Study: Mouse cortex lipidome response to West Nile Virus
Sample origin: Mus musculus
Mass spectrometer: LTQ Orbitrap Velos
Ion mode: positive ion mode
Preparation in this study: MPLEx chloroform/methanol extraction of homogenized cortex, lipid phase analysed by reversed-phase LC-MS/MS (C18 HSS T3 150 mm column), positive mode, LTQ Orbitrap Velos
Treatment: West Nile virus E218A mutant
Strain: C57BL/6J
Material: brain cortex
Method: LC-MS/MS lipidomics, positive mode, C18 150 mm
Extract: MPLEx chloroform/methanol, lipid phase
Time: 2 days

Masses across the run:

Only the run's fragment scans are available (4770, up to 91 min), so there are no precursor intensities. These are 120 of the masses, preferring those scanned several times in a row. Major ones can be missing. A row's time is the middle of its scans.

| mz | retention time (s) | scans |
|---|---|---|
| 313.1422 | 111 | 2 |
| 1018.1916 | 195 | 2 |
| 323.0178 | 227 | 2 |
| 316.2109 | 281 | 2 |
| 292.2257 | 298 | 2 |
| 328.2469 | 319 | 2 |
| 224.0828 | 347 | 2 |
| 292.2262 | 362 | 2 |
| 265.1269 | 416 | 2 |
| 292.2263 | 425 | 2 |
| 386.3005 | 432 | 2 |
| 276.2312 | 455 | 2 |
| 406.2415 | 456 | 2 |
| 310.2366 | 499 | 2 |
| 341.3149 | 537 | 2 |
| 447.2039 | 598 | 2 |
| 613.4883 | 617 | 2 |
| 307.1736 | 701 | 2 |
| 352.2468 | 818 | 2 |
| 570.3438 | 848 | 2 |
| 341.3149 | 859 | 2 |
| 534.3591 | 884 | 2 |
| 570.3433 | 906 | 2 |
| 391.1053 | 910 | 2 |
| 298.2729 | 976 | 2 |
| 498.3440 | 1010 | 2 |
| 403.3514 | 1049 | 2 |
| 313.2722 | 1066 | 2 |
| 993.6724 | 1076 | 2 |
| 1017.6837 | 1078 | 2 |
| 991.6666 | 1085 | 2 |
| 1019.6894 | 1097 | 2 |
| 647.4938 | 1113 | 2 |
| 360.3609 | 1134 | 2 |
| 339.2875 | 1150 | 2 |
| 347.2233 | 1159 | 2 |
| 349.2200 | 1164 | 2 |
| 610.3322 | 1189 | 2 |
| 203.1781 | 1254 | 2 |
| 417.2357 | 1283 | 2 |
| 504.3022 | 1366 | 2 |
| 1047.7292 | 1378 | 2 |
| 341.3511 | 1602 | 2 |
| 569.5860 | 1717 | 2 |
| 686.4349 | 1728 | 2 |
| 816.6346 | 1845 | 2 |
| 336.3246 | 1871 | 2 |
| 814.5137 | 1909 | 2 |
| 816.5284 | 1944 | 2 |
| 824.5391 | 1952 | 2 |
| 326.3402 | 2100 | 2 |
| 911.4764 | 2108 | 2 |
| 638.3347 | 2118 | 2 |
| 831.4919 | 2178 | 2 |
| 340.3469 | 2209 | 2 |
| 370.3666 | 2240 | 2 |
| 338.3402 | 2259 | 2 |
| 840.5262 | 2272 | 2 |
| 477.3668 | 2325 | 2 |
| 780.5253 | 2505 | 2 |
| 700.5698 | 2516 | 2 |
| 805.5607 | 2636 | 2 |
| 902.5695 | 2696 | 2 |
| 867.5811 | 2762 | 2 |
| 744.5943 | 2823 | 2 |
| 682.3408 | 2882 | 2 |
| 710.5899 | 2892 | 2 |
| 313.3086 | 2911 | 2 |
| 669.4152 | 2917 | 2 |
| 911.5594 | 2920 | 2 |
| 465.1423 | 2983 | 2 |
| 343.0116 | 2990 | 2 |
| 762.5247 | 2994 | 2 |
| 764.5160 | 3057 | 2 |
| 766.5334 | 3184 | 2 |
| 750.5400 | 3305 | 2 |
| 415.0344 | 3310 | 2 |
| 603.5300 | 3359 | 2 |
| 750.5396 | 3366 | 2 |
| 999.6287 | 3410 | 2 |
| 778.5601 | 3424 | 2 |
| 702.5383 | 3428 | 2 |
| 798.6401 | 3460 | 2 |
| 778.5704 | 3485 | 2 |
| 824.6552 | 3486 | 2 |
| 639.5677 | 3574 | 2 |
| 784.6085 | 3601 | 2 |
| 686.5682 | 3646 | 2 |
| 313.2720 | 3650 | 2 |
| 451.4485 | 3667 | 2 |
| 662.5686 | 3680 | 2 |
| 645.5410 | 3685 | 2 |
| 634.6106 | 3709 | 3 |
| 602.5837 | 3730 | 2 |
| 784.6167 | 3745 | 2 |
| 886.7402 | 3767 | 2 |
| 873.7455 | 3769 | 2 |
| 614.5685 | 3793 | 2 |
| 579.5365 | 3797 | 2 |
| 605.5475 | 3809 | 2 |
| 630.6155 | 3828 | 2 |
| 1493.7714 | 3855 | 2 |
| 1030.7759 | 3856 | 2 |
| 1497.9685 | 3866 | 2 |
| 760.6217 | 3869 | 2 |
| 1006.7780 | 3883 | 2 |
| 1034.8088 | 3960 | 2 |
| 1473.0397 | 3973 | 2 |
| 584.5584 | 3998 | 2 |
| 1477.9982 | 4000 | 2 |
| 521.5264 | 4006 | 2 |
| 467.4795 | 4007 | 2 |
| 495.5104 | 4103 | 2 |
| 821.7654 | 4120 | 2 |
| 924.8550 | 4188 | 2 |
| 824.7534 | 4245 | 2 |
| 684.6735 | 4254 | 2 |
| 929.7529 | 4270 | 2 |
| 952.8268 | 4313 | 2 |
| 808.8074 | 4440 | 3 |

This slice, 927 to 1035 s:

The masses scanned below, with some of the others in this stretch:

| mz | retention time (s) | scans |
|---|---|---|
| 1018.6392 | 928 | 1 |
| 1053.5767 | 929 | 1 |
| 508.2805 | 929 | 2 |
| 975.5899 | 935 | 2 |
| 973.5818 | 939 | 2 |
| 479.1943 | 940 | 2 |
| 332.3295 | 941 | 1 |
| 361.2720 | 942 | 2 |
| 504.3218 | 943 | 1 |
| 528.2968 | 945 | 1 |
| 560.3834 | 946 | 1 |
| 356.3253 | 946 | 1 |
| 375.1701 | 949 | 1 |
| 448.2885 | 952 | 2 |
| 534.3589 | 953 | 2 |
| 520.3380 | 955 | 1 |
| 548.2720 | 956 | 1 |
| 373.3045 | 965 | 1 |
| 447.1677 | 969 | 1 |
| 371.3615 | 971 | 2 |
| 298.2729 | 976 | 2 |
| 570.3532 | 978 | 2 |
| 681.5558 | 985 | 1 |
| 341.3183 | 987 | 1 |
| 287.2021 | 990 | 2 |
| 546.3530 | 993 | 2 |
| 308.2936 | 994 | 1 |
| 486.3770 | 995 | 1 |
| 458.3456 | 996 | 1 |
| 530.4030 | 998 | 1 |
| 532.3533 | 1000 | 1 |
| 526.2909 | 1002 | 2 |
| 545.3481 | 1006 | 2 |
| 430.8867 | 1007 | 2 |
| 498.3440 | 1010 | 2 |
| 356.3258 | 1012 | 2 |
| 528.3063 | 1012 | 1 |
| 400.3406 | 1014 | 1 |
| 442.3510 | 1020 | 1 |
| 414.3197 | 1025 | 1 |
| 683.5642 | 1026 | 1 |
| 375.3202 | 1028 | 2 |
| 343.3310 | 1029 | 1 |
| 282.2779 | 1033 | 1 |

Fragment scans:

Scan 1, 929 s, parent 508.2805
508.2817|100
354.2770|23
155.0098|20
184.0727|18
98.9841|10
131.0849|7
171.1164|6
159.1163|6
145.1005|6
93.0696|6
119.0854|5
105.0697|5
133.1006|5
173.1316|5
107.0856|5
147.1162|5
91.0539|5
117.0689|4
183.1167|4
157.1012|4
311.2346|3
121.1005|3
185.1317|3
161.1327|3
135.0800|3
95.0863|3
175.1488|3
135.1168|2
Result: The ion is C27H43NO6P+. This ion alone may not settle the call. Estimated probability 0.90.
Peaks:
- 508.2817: precursor
- 311.2346: C15H36O4P+
- 185.1317: C14H17+
- 184.0727: C5H15NO4P+
- 183.1167: C14H15+
- 173.1316: C13H17+
- 171.1164: C13H15+
- 161.1327: C12H17+
- 159.1163: C12H15+
- 157.1012: C12H13+
- 155.0098: C3H8O5P+
- 147.1162: C11H15+
- 145.1005: C11H13+
- 135.1168: C10H15+
- 135.0800: C9H11O+
- 133.1006: C10H13+
- 131.0849: C10H11+
- 121.1005: C9H13+
- 119.0854: C9H11+
- 117.0689: C9H9+
- 107.0856: C8H11+
- 105.0697: C8H9+
- 98.9841: H4O4P+
- 95.0863: C7H11+
- 93.0696: C7H9+
- 91.0539: C7H7+

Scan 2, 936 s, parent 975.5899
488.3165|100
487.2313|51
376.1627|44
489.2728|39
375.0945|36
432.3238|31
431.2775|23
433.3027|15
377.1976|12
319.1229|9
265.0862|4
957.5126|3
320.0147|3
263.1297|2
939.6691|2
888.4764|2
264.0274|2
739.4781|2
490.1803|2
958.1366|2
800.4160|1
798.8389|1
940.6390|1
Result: Tentative composition C58H87O8P2+. The selected precursor is its M+2 isotope peak. Estimated probability 0.78.

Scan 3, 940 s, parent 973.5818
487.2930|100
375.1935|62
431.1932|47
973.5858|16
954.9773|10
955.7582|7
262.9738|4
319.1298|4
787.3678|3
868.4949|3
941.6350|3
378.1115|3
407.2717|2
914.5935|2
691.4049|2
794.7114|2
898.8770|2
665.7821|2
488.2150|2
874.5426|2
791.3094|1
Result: Tentative composition C58H87O8P2+. A better scan would help confirm this. Estimated probability 0.82.
Peaks:
- 973.5858: precursor
- 487.2930: C22H49O7P2+

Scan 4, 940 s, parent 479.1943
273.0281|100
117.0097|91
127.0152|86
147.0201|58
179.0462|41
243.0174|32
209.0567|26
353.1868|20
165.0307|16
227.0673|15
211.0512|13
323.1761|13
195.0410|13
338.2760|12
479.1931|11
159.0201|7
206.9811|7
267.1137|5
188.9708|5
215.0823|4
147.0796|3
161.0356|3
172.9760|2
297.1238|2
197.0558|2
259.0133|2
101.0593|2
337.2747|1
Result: Likely formula C21H36O8P2 ([M+H]+, ion C21H37O8P2+). Estimated probability 0.81.
Peaks:
- 479.1931: precursor
- 353.1868: C19H30O4P+
- 323.1761: C18H28O3P+
- 273.0281: C7H15O7P2+
- 267.1137: C14H20O3P+
- 243.0174: C6H13O6P2+
- 215.0823: C10H16O3P+
- 211.0512: C10H12O3P+
- 209.0567: C7H14O5P+
- 206.9811: C2H9O7P2+
- 195.0410: C6H12O5P+
- 188.9708: C2H7O6P2+
- 179.0462: C6H12O4P+
- 165.0307: C5H10O4P+
- 159.0201: C6H8O3P+
- 147.0201: C5H8O3P+
- 127.0152: C2H8O4P+
Chance of each structure for C21H36O8P2 [M+H]+:
- COP(=O)(OC)OCC1(CO)COP(Oc2ccc(C(C)(C)C)cc2C(C)(C)C)OC1 (in silico) (13%)
- something else (87%)

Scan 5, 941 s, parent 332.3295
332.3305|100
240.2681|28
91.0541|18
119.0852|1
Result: Tentatively Benzyl-dimethyl-tetradecylammonium, CCCCCCCCCCCCCC[N+](C)(C)Cc1ccccc1 or a related isomer (C23H42N, [M]+). Estimated probability 0.65.
Peaks:
- 332.3305: precursor
- 240.2681: C16H34N+
- 91.0541: C7H7+

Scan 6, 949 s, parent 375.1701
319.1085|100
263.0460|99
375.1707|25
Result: Tentative composition C21H28O4P+. Estimated probability 0.58.
Peaks:
- 375.1707: precursor
- 319.1085: C17H20O4P+
- 263.0460: C13H12O4P+

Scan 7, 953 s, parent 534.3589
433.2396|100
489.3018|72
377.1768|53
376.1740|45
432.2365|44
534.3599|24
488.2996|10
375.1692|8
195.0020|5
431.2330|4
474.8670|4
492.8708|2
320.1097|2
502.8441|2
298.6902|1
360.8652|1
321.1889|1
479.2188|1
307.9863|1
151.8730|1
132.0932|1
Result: Mass differences fit C2H7N to 489.3018. Ranked ion formulas (unconfirmed): C31H52NO4S+ 0.17. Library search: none.

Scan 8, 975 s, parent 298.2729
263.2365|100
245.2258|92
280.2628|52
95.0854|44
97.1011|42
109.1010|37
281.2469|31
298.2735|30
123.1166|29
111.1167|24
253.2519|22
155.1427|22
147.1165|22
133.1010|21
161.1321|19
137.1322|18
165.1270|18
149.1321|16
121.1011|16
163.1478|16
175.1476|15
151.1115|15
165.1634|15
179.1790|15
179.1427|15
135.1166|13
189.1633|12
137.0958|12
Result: The ion is C18H36NO2+. Estimated probability 1.00. Class: Fatty Acyls.
Peaks:
- 298.2735: precursor
- 281.2469: C18H33O2+
- 280.2628: C18H34NO+
- 263.2365: C18H31O+
- 253.2519: C17H33O+
- 245.2258: C18H29+
- 179.1790: C13H23+
- 165.1634: C12H21+
- 163.1478: C12H19+
- 161.1321: C12H17+
- 155.1427: C10H19O+
- 151.1115: C10H15O+
- 149.1321: C11H17+
- 147.1165: C11H15+
- 137.1322: C10H17+
- 137.0958: C9H13O+
- 135.1166: C10H15+
- 133.1010: C10H13+
- 123.1166: C9H15+
- 121.1011: C9H13+
- 111.1167: C8H15+
- 109.1010: C8H13+
- 97.1011: C7H13+
- 95.0854: C7H11+
Chance of each structure for C18H35NO2 [M+H]+:
- CCCCCCCCCC(=O)CCCCCCCC(N)=O (in silico) (13%)
- 10-oxooctadecanamide, CCCCCCCCC(=O)CCCCCCCCC(N)=O (3%)
- something else (84%)

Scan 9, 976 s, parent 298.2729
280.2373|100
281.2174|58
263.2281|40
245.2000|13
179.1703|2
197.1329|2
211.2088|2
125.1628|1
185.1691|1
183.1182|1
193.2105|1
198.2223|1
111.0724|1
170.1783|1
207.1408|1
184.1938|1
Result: Tentative composition C18H36NO2+. A better scan would help confirm this. Some main peaks are unassigned, so the spectrum may be mixed.

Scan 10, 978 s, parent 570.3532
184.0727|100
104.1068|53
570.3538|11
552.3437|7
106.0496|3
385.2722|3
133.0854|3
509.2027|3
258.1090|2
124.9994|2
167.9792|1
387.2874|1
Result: LPC 22:5, C30H52NO7P, [M+H]+; lysophosphatidylcholine by its class-specific fragments.
Peaks:
- 570.3538: precursor
- 552.3437: C30H51NO6P+
- 184.0727: C5H15NO4P+
- 104.1068: C5H14NO+

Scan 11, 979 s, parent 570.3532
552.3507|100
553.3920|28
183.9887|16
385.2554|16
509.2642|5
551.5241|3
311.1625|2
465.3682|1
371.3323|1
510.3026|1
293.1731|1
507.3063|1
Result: The ion is C30H53NO7P+. A better scan would help confirm this.

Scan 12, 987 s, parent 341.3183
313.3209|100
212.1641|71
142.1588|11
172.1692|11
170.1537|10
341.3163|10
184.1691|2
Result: No formula scored well. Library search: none.

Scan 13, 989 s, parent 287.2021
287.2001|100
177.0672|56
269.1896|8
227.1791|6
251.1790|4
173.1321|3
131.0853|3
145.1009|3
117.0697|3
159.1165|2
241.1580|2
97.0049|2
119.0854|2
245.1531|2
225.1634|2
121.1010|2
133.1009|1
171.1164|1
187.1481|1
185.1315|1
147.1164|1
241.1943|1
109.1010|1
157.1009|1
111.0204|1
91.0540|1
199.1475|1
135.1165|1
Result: Small ions: 173.1321 C13H17+, 145.1009 C11H13+, 131.0853 C10H11+. No formula scored well. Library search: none.

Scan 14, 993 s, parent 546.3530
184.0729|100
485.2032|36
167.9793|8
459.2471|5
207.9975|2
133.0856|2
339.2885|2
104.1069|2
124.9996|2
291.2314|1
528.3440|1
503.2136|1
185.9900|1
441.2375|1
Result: Likely formula C28H52NO7P ([M+H]+, ion C28H53NO7P+). Estimated probability 0.77.
Peaks:
- 184.0729: C5H15NO4P+

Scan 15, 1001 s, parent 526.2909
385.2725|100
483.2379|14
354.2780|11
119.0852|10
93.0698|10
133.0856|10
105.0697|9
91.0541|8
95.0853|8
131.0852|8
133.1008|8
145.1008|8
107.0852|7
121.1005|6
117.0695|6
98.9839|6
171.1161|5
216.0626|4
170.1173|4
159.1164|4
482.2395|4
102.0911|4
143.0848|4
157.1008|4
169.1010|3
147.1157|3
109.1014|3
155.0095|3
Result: [M+H]+ of LPE 22:6, C27H44NO7P (rule-based lipid annotation). Double-bond position and branching are not determined.
Peaks:
- 483.2379: C24H38NO7P+•
- 385.2725: C25H37O3+
- 354.2780: C24H36NO+
- 216.0626: C5H15NO6P+
- 171.1161: C13H15+
- 170.1173: C9H16NO2+
- 159.1164: C12H15+
- 145.1008: C11H13+
- 133.1008: C10H13+
- 131.0852: C10H11+
- 121.1005: C9H13+
- 119.0852: C9H11+
- 117.0695: C9H9+
- 107.0852: C8H11+
- 105.0697: C8H9+
- 98.9839: H4O4P+
- 95.0853: C7H11+
- 93.0698: C7H9+
- 91.0541: C7H7+

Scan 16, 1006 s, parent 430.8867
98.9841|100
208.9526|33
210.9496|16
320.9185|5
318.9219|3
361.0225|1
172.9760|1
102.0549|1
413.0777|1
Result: Reads as inorganic or metal-containing ion. Estimated probability 0.80.

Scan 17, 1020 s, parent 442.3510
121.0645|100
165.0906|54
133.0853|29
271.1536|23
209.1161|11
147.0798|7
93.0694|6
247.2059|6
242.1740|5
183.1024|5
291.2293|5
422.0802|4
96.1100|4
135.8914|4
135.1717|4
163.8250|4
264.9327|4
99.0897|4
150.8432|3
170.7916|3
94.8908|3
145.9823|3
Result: Likely formula C25H44O5 ([M+NH4]+, ion C25H48NO5+). Estimated probability 0.90.
Peaks:
- 271.1536: C14H23O5+
- 242.1740: C13H24NO3+
- 209.1161: C12H17O3+
- 165.0906: C10H13O2+
- 147.0798: C10H11O+
- 121.0645: C8H9O+
- 93.0694: C7H9+

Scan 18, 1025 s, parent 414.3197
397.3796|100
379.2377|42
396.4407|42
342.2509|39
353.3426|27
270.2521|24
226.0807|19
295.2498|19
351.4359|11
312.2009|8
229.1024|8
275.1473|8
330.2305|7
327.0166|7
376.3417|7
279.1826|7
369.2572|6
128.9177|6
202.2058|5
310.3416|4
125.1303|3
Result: The ion is C23H44NO5+. A better scan would help confirm this. Some main peaks are unassigned, so the spectrum may be mixed.

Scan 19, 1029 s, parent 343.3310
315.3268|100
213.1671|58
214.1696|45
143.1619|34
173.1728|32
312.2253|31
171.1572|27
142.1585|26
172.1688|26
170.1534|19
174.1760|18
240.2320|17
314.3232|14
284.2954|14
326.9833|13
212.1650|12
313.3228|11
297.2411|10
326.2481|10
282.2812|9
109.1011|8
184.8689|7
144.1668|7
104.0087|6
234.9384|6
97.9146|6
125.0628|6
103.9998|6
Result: Small ions: 142.1585 C9H20N+, 109.1011 C8H13+. No formula scored well. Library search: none.

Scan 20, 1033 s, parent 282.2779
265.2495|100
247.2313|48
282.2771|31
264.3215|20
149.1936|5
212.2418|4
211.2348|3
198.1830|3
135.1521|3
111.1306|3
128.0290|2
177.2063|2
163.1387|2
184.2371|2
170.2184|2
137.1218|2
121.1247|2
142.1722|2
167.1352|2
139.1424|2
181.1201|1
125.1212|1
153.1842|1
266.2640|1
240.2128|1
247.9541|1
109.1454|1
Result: Tentative composition C18H36NO+.

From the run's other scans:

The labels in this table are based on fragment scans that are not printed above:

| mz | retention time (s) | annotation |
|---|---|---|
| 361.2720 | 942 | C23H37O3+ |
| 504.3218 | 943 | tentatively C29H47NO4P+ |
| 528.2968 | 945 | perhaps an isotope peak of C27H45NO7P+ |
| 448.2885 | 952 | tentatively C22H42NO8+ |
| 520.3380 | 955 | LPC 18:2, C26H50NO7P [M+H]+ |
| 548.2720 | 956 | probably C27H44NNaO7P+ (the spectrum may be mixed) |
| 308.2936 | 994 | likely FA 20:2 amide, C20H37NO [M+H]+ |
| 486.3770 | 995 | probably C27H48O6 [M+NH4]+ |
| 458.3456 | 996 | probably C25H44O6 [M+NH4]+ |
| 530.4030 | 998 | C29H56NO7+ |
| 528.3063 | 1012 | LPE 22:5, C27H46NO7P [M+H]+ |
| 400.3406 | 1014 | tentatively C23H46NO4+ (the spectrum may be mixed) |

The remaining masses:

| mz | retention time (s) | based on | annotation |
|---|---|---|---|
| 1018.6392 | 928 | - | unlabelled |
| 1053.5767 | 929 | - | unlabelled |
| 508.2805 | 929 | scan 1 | probably C27H43NO6P+ |
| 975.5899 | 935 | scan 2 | perhaps an isotope peak of C58H87O8P2+ |
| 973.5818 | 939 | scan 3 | tentatively C58H87O8P2+ |
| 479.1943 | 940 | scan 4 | probably C21H36O8P2 [M+H]+ |
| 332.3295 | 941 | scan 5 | tentatively Benzyl-dimethyl-tetradecylammonium or an isomer, C23H42N [M]+, usually a lab contaminant |
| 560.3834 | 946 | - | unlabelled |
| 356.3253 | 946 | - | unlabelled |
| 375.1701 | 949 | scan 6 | tentatively C21H28O4P+ |
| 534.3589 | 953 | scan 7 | unlabelled |
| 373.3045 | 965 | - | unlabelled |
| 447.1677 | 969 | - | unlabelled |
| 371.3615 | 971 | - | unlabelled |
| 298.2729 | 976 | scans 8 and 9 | C18H36NO2+ |
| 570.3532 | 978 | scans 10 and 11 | LPC 22:5, C30H52NO7P [M+H]+ |
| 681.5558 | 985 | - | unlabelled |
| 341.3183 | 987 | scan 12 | unlabelled |
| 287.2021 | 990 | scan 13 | unlabelled |
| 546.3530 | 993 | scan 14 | probably C28H52NO7P [M+H]+ |
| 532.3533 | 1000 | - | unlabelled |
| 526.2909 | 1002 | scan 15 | LPE 22:6, C27H44NO7P [M+H]+ |
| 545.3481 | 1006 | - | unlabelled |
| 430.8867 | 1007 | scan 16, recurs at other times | probably an inorganic or metal-containing ion (perhaps background, or a peak's tail) |
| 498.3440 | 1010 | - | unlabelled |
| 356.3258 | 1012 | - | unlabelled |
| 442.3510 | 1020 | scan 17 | probably C25H44O5 [M+NH4]+ |
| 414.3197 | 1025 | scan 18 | probably C23H44NO5+ (the spectrum may be mixed) |
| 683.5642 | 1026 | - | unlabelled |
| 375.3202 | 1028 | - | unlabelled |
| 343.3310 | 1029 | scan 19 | unlabelled |
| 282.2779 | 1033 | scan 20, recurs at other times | tentatively C18H36NO+ (perhaps background, or a peak's tail) |